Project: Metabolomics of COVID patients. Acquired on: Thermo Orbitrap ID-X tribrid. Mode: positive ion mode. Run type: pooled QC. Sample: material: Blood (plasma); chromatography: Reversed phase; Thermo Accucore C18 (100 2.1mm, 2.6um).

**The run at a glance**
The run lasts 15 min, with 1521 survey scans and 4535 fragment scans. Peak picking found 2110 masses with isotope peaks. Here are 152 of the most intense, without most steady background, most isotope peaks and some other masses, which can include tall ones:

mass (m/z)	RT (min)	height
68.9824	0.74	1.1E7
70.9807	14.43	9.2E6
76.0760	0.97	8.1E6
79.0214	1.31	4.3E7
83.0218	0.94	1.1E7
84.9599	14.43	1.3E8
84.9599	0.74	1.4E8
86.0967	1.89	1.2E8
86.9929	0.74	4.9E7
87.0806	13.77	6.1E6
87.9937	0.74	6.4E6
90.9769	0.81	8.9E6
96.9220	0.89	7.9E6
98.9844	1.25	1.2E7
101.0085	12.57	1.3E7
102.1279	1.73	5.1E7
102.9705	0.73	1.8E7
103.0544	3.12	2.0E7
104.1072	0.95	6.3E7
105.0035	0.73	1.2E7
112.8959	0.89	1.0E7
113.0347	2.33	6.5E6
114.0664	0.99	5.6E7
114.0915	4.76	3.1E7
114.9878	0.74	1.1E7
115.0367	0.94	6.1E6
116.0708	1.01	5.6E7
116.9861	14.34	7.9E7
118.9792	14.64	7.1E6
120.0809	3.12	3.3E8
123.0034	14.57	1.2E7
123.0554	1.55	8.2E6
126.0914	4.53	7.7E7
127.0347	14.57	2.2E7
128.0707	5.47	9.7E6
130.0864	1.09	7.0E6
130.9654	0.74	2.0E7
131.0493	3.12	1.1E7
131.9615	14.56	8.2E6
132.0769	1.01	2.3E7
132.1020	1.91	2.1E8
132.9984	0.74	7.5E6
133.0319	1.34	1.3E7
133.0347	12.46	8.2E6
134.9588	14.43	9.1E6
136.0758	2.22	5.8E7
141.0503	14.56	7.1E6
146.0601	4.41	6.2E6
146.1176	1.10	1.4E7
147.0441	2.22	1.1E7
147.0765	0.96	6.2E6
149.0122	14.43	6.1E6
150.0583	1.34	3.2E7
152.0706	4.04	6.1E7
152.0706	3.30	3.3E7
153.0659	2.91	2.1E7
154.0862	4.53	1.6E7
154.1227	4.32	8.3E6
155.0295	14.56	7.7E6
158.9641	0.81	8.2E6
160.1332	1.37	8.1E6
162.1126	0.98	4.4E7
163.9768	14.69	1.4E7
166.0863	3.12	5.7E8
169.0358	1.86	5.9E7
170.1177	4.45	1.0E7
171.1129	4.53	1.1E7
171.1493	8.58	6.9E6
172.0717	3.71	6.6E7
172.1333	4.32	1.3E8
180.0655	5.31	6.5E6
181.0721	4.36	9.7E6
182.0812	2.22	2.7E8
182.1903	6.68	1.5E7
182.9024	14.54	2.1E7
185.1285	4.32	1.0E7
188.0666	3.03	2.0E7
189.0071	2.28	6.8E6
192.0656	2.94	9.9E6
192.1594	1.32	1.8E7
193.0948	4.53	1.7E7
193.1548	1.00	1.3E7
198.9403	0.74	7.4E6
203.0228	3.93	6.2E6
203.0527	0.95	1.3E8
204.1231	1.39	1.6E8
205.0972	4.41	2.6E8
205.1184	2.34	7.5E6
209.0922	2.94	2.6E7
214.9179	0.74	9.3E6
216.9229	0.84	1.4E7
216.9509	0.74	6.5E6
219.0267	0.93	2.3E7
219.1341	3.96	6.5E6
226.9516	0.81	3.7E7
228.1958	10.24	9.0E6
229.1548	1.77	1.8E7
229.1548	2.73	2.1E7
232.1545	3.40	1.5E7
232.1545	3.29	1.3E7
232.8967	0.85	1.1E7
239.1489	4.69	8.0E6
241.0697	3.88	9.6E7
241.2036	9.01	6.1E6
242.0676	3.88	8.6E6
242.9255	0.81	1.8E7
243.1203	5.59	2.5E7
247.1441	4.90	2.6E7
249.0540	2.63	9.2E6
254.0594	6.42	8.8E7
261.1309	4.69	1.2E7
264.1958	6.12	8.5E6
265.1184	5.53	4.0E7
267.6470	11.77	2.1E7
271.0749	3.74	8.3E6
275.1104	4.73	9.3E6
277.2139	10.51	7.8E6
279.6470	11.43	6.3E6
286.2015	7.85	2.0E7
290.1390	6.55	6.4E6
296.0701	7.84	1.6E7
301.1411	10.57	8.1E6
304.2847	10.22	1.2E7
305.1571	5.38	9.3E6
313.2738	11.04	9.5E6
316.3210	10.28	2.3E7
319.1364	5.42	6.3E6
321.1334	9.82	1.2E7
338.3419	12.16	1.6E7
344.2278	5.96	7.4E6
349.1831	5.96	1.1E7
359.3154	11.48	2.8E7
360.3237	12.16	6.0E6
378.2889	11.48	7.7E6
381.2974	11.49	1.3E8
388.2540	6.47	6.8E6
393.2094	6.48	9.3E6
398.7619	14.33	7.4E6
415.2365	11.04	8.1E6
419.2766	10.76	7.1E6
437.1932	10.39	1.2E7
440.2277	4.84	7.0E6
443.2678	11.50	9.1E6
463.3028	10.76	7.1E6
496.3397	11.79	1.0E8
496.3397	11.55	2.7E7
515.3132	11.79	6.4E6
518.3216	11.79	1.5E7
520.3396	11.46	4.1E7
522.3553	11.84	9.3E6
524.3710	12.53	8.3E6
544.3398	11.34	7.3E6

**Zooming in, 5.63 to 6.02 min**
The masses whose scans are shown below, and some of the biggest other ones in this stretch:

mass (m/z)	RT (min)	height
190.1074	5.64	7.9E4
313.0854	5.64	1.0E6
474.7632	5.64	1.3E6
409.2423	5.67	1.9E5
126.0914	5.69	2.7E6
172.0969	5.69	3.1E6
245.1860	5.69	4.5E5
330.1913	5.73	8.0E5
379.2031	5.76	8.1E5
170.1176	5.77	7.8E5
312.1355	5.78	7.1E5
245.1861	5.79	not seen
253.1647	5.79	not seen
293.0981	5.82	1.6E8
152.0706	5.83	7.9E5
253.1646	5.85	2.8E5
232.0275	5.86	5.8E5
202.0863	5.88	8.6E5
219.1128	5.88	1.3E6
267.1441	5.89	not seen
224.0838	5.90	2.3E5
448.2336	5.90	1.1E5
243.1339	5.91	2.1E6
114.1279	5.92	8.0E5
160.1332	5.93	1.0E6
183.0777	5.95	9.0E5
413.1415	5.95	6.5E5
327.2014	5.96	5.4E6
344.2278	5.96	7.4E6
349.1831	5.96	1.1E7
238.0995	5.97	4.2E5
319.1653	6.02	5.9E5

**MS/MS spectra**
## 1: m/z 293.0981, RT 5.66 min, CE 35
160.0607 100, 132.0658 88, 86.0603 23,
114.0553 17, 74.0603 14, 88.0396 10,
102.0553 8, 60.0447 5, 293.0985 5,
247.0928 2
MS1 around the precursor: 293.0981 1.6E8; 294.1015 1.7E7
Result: [M+H]+ of EDTA (C10H16N2O8); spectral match. O=C(O)CN(CCN(CC(=O)O)CC(=O)O)CC(=O)O. Belongs to Organic acids and derivatives / Carboxylic acids and derivatives.
Peaks: 293.0985 C10H17N2O8+ precursor | 247.0928 C9H15N2O6+ (CH2O2 lost) | 160.0607 C6H10NO4+ from *CCN(CC(=O)O)CC(=O)O | 132.0658 C5H10NO3+ | 114.0553 C5H8NO2+ | 102.0553 C4H8NO2+ | 88.0396 C3H6NO2+ | 86.0603 C4H8NO+ | 74.0603 C3H8NO+ | 60.0447 C2H6NO+

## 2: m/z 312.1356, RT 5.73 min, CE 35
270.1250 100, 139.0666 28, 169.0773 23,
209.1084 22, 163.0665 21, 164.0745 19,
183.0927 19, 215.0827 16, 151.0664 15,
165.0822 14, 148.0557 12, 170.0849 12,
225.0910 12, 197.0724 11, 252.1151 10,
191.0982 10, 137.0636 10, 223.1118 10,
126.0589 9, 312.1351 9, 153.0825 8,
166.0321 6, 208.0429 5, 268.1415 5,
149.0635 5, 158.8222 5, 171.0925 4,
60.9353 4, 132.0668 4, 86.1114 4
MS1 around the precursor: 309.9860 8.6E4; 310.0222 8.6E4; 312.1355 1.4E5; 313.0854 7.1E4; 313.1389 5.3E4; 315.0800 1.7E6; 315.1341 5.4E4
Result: Likely CC(=O)NCC1CN(c2ccc(NCCO)c(F)c2)C(=O)O1 (C14H18FN3O4, [M+H]+). (p = 0.75).
Structure candidates for C14H18FN3O4 [M+H]+, most likely first: CC(=O)NCC1CN(c2ccc(NCCO)c(F)c2)C(=O)O1 75% | not listed 25%
Peaks: 312.1351 C14H19FN3O4+ precursor | 270.1250 C12H17FN3O3+ (C2H2O lost) | 252.1151 C12H15FN3O2+ (C2H4O2 lost) | 225.0910 C10H12FN3O2+• | 215.0827 C9H12FN2O3+ (C5H7NO lost) | 209.1084 C11H14FN2O+ | 197.0724 C9H10FN2O2+ | 191.0982 C11H12FN2+ | 183.0927 C9H12FN2O+ | 169.0773 C8H10FN2O+ | 165.0822 C9H10FN2+ | 164.0745 C9H9FN2+• | 163.0665 C9H8FN2+ | 153.0825 C8H10FN2+ | 151.0664 C8H8FN2+ | 148.0557 C9H7FN+ | 139.0666 C7H8FN2+

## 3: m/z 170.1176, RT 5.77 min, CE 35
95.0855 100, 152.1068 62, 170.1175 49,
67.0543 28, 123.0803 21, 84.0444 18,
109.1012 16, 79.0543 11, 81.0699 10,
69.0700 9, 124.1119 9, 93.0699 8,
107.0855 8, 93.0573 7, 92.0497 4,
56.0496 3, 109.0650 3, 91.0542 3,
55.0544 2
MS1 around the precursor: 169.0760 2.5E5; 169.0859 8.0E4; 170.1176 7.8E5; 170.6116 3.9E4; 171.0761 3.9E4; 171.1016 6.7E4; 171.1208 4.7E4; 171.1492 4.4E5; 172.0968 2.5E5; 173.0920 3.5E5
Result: C9H16NO2+; most likely C9H15NO2 as [M+H]+. No structure assigned. (p = 0.79).
Peaks: 170.1175 C9H16NO2+ precursor | 152.1068 C9H14NO+ (H2O lost) | 124.1119 C8H14N+ (CH2O2 lost) | 123.0803 C8H11O+ (CH5NO lost) | 109.1012 C8H13+ (CH3NO2 lost) | 107.0855 C8H11+ (CH5NO2 lost) | 95.0855 C7H11+ (C2H5NO2 lost) | 93.0699 C7H9+ (C2H7NO2 lost) | 84.0444 C4H6NO+ (C5H10O lost) | 81.0699 C6H9+ (C3H7NO2 lost) | 79.0543 C6H7+ (C3H9NO2 lost) | 69.0700 C5H9+ | 67.0543 C5H7+

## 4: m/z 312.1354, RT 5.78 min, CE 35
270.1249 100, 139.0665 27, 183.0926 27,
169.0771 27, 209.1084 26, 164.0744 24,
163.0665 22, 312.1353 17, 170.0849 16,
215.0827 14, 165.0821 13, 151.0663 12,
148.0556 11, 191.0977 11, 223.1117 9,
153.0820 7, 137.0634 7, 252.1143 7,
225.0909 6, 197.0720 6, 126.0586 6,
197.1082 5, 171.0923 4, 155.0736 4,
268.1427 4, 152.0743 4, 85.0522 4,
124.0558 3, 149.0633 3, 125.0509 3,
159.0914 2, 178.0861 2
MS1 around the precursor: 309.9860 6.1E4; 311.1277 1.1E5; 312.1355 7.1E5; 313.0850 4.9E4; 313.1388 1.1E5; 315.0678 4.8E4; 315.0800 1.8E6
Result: Likely CC(=O)NCC1CN(c2ccc(NCCO)c(F)c2)C(=O)O1 (C14H18FN3O4, [M+H]+). (p = 0.75).
Structure candidates for C14H18FN3O4 [M+H]+, most likely first: CC(=O)NCC1CN(c2ccc(NCCO)c(F)c2)C(=O)O1 75% | not listed 25%
Peaks: 312.1353 C14H19FN3O4+ precursor | 270.1249 C12H17FN3O3+ (C2H2O lost) | 252.1143 C12H15FN3O2+ (C2H4O2 lost) | 215.0827 C9H12FN2O3+ (C5H7NO lost) | 209.1084 C11H14FN2O+ | 191.0977 C11H12FN2+ | 183.0926 C9H12FN2O+ | 170.0849 C8H11FN2O+• | 165.0821 C9H10FN2+ | 164.0744 C9H9FN2+• | 163.0665 C9H8FN2+ | 153.0820 C8H10FN2+ | 151.0663 C8H8FN2+ | 148.0556 C9H7FN+ | 139.0665 C7H8FN2+

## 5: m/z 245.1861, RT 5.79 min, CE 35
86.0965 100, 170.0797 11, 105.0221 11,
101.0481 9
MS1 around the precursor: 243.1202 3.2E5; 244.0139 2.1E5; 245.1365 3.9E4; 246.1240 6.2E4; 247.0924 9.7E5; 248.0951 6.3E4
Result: C12H25N2O3+; most likely C12H24N2O3 as [M+H]+. No structure assigned. (p = 0.86). Likely class: Carboxylic acids and derivatives.
Peaks: 86.0965 C5H12N+

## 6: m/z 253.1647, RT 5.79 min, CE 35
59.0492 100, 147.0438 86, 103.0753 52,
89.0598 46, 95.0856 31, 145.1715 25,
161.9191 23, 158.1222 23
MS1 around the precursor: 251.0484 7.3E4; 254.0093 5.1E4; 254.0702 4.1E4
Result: Tentatively 2,5,8,11,14-Pentaoxahexadecan-16-ol, COCCOCCOCCOCCOCCO or a related isomer (C11H24O6, [M+H]+). (p = 0.59). Likely class: Organooxygen compounds.
Structure candidates for C11H24O6 [M+H]+, most likely first: 2,5,8,11,14-Pentaoxahexadecan-16-ol, COCCOCCOCCOCCOCCO 49% | not listed 51%
Peaks: 103.0753 C5H11O2+ | 95.0856 C7H11+ | 89.0598 C4H9O2+ | 59.0492 C3H7O+

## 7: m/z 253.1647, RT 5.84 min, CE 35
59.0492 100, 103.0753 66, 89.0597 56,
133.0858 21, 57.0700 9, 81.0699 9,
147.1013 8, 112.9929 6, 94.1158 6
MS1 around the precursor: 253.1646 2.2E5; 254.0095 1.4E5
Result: Level 2: 2,5,8,11,14-Pentaoxahexadecan-16-ol | C11H24O6 | [M+H]+ | COCCOCCOCCOCCOCCO. Class: Organic oxygen compounds / Organooxygen compounds.
Peaks: 147.1013 C7H15O3+ from *CCOCCOCCOC | 133.0858 C6H13O3+ | 103.0753 C5H11O2+ from *CCOCCOC | 89.0597 C4H9O2+ | 59.0492 C3H7O+

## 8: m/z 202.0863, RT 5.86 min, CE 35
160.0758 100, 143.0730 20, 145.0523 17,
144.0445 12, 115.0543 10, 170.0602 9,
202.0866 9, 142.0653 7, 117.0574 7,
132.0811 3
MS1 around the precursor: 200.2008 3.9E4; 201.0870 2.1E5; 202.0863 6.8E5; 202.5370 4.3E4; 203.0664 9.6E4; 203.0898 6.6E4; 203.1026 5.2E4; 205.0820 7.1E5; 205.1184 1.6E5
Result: Ion formula C12H12NO2+; adduct and structure open. (p = 1.00). Likely class: Indoles and derivatives.
Peaks: 202.0866 C12H12NO2+ precursor | 170.0602 C11H8NO+ (CH4O lost) | 160.0758 C10H10NO+ (C2H2O lost) | 145.0523 C9H7NO+• | 144.0445 C9H6NO+ (C3H6O lost) | 143.0730 C10H9N+• | 142.0653 C10H8N+ (C2H4O2 lost) | 115.0543 C9H7+ (C3H5NO2 lost)

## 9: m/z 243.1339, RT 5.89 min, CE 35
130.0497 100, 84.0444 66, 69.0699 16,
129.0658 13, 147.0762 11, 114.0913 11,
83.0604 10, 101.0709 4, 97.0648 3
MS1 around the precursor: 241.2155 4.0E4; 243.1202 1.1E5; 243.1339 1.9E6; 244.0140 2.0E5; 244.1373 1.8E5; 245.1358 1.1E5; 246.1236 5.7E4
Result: C11H19N2O4+; most likely C11H18N2O4 as [M+H]+. No structure assigned. (p = 0.74). Likely class: Carboxylic acids and derivatives.
Peaks: 147.0762 C5H11N2O3+ (C6H8O lost) | 130.0497 C5H8NO3+ | 129.0658 C5H9N2O2+ | 114.0913 C6H12NO+ | 84.0444 C4H6NO+ | 83.0604 C4H7N2+ | 69.0699 C5H9+

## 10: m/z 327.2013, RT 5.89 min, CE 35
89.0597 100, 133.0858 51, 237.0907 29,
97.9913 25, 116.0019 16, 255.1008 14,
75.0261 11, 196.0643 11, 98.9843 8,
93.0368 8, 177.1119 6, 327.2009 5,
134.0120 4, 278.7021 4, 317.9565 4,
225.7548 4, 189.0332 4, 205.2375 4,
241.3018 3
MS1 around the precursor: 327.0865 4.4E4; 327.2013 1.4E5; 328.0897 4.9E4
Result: [M+H]+ of C14H30O8: heptaethylene glycol, OCCOCCOCCOCCOCCOCCOCCO. (p = 0.91). Likely class: Organooxygen compounds.
Structure candidates for C14H30O8 [M+H]+, most likely first: heptaethylene glycol, OCCOCCOCCOCCOCCOCCOCCO 91% | not listed 9%
Peaks: 327.2009 C14H31O8+ precursor | 177.1119 C8H17O4+ from *CCOCCOCCOCCO | 133.0858 C6H13O3+ from *CCOCCOCCO | 89.0597 C4H9O2+ from *CCOCCO

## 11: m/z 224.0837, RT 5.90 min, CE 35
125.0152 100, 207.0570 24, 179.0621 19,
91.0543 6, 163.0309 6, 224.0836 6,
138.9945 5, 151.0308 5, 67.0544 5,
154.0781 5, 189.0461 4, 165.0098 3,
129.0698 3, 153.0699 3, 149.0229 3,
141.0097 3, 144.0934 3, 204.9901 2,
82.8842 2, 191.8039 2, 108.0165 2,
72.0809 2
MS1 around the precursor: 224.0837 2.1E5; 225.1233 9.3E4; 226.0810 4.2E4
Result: Ion formula C12H15ClNO+; adduct and structure open. (p = 1.00). Likely class: Benzene and substituted derivatives.
Peaks: 224.0836 C12H15ClNO+ precursor | 207.0570 C12H12ClO+ (NH3 lost) | 179.0621 C11H12Cl+ (CH3NO lost) | 163.0309 C10H8Cl+ (C2H7NO lost) | 151.0308 C9H8Cl+ (C3H7NO lost) | 138.9945 C7H4ClO+ (C5H11N lost) | 125.0152 C7H6Cl+ (C5H9NO lost) | 91.0543 C7H7+ | 67.0544 C5H7+

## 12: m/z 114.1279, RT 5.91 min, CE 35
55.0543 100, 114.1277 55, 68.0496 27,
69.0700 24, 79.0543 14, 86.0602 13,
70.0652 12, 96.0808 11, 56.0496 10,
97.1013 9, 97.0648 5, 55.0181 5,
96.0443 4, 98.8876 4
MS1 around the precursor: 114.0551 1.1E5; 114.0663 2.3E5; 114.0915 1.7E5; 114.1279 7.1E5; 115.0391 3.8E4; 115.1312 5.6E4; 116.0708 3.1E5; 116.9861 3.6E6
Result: C7H16N+; most likely C7H15N as [M+H]+. No structure assigned. (p = 0.97).
Structure candidates for C7H15N [M+H]+, most likely first: Azocane, C1CCCNCCC1 10% | 2,6-Dimethylpiperidine, CC1CCCC(C)N1 5% | 2-ethylpiperidine, CCC1CCCCN1 5% | 4-ethylpiperidine, CCC1CCNCC1 4% | not listed 76%
Peaks: 114.1277 C7H16N+ precursor | 97.1013 C7H13+ (NH3 lost) | 70.0652 C4H8N+ (C3H8 lost) | 69.0700 C5H9+ (C2H7N lost) | 56.0496 C3H6N+ (C4H10 lost) | 55.0543 C4H7+ (C3H9N lost)

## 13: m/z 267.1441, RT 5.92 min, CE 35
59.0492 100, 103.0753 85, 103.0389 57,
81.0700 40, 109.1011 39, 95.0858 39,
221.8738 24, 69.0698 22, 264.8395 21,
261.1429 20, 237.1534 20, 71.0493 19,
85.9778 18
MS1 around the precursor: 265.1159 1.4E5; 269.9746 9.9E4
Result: C11H23O7+; most likely C11H22O7 as [M+H]+. No structure assigned. (p = 0.81).
Peaks: 109.1011 C8H13+ | 103.0753 C5H11O2+ | 103.0389 C4H7O3+ | 95.0858 C7H11+ | 81.0700 C6H9+ | 71.0493 C4H7O+ | 69.0698 C5H9+ | 59.0492 C3H7O+

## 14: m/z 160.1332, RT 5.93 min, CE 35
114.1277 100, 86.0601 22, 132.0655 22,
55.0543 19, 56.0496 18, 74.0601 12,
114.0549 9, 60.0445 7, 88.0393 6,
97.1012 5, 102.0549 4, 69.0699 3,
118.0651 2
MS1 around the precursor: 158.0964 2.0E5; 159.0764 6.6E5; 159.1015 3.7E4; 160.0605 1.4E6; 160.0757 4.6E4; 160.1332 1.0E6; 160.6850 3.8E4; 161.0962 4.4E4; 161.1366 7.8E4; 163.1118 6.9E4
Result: Ion formula C8H18NO2+; adduct and structure open. (p = 1.00). Likely class: Carboxylic acids and derivatives.
Peaks: 114.1277 C7H16N+ (CH2O2 lost) | 97.1012 C7H13+ (CH5NO2 lost) | 88.0393 C3H6NO2+ (C5H12 lost) | 86.0601 C4H8NO+ (C4H10O lost) | 74.0601 C3H8NO+ (C5H10O lost) | 60.0445 C2H6NO+ | 56.0496 C3H6N+ | 55.0543 C4H7+

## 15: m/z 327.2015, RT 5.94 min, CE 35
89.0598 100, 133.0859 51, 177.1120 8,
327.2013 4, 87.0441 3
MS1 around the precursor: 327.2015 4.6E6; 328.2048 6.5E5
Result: Ion formula C14H31O8+; adduct and structure open. (p = 1.00). Likely class: Organooxygen compounds.
Peaks: 327.2013 C14H31O8+ precursor | 177.1120 C8H17O4+ | 133.0859 C6H13O3+ | 89.0598 C4H9O2+

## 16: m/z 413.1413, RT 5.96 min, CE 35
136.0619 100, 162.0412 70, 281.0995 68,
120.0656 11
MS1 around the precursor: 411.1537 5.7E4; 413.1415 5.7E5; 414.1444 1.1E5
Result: C15H20N6O8, seen as [M+H]+. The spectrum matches N6-Threonylcarbamoyladenosine, CC(O)C(NC(=O)Nc1ncnc2c1ncn2C1OC(CO)C(O)C1O)C(=O)O (MSI level 2). Belongs to Nucleosides, nucleotides, and analogues / Purine nucleosides.
Peaks: 281.0995 C10H13N6O4+ from *n1cnc2c(NC(=O)NC(C(=O)O)C(C)O)ncnc21 | 162.0412 C6H4N5O+ | 136.0619 C5H6N5+ protonated adenine | 120.0656 C4H10NO3+ from *NC(C(=O)O)C(C)O

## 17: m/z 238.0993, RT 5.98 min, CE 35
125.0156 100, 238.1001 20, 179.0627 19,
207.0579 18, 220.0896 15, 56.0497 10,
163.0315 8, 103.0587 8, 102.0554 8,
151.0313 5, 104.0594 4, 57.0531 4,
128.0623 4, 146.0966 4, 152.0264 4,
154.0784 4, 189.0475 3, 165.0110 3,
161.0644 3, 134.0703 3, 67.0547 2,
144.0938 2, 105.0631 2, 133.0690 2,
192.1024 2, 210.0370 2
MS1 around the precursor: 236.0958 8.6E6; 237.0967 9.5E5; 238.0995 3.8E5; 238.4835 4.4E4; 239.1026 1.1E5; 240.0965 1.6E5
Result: [M+H]+ of C13H16ClNO: Ketamine, CNC1(c2ccccc2Cl)CCCCC1=O. (p = 0.93). Likely class: Benzene and substituted derivatives.
Structure candidates for C13H16ClNO [M+H]+, most likely first: Ketamine, CNC1(c2ccccc2Cl)CCCCC1=O 93% | not listed 7%
Peaks: 238.1001 C13H17ClNO+ precursor | 220.0896 C13H15ClN+ (H2O lost) | 207.0579 C12H12ClO+ (CH5N lost) | 179.0627 C11H12Cl+ (C2H5NO lost) | 163.0315 C10H8Cl+ (C3H9NO lost) | 151.0313 C9H8Cl+ (C4H9NO lost) | 125.0156 C7H6Cl+ chlorobenzyl | 56.0497 C3H6N+

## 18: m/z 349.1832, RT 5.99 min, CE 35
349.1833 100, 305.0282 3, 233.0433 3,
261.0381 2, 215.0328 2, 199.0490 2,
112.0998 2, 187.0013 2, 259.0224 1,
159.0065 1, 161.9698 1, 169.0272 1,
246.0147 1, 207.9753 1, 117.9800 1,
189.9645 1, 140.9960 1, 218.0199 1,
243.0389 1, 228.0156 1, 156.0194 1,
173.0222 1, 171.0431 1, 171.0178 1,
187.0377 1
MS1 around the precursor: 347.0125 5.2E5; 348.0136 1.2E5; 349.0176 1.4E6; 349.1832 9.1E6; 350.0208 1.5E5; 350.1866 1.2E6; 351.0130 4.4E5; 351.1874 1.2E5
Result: Elutes with scan 10, and the two masses fit one molecule, C14H30O8, as [M+H]+ there and [M+Na]+ here. So this ion is probably C14H30NaO8+.

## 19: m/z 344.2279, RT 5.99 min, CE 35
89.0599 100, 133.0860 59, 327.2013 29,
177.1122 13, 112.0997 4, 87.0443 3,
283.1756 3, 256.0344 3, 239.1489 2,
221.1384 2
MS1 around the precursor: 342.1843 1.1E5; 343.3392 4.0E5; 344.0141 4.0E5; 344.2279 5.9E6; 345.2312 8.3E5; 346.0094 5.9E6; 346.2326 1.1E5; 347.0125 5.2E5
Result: Comes out with scan 10, and the two masses fit one molecule, C14H30O8, as [M+H]+ there and [M+NH4]+ here. [M+NH4]+ of C14H30O8: heptaethylene glycol, OCCOCCOCCOCCOCCOCCOCCO. (p = 0.96). Likely class: Organooxygen compounds.
Structure candidates for C14H30O8 [M+NH4]+, most likely first: heptaethylene glycol, OCCOCCOCCOCCOCCOCCOCCO 96% | not listed 4%
Peaks: 327.2013 C14H31O8+ (NH3 lost) | 177.1122 C8H17O4+ from *CCOCCOCCOCCO | 133.0860 C6H13O3+ from *CCOCCOCCO | 89.0599 C4H9O2+ from *CCOCCO

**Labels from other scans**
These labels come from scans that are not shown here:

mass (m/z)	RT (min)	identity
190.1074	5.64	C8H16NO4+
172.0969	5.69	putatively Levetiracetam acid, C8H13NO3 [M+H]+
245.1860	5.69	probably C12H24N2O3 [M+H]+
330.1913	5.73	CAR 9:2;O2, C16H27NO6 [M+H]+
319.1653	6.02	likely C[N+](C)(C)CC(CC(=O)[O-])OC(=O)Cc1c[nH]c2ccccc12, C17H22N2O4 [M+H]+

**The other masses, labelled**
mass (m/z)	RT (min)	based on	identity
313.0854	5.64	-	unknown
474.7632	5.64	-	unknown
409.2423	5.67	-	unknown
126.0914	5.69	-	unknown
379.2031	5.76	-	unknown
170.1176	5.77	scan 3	probably C9H15NO2 [M+H]+
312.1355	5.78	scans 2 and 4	likely CC(=O)NCC1CN(c2ccc(NCCO)c(F)c2)C(=O)O1, C14H18FN3O4 [M+H]+
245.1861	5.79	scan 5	probably C12H24N2O3 [M+H]+ (not in the survey scan, so doubtful)
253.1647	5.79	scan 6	tentatively 2,5,8,11,14-Pentaoxahexadecan-16-ol or an isomer, C11H24O6 [M+H]+, usually a lab contaminant (not in the survey scan, so doubtful)
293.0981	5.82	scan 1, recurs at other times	putatively EDTA, C10H16N2O8 [M+H]+, usually a lab contaminant (perhaps background, or a peak's tail)
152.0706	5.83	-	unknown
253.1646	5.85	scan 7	putatively 2,5,8,11,14-Pentaoxahexadecan-16-ol, C11H24O6 [M+H]+, usually a lab contaminant
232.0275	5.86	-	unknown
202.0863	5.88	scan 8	C12H12NO2+
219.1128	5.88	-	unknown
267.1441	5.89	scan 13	probably C11H22O7 [M+H]+ (not in the survey scan, so doubtful)
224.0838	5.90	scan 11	C12H15ClNO+
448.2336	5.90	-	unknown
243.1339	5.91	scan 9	probably C11H18N2O4 [M+H]+
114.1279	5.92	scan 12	probably C7H15N [M+H]+
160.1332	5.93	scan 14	C8H18NO2+
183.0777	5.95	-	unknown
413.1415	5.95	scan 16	putatively N6-Threonylcarbamoyladenosine, C15H20N6O8 [M+H]+
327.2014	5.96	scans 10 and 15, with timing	probably [M+H]+ of the molecule that gives 344.2278 (heptaethylene glycol), usually a lab contaminant
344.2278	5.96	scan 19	heptaethylene glycol, C14H30O8 [M+NH4]+, usually a lab contaminant
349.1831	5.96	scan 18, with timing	probably [M+Na]+ of the molecule that gives 344.2278 (heptaethylene glycol), usually a lab contaminant
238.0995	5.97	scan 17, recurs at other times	Ketamine, C13H16ClNO [M+H]+ (perhaps background, or a peak's tail)

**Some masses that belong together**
- At 5.96 min, 3 masses probably come from one molecule, heptaethylene glycol (C14H30O8), usually a lab contaminant: 344.2278 [M+NH4]+, 327.2014 [M+H]+ and 349.1831 [M+Na]+.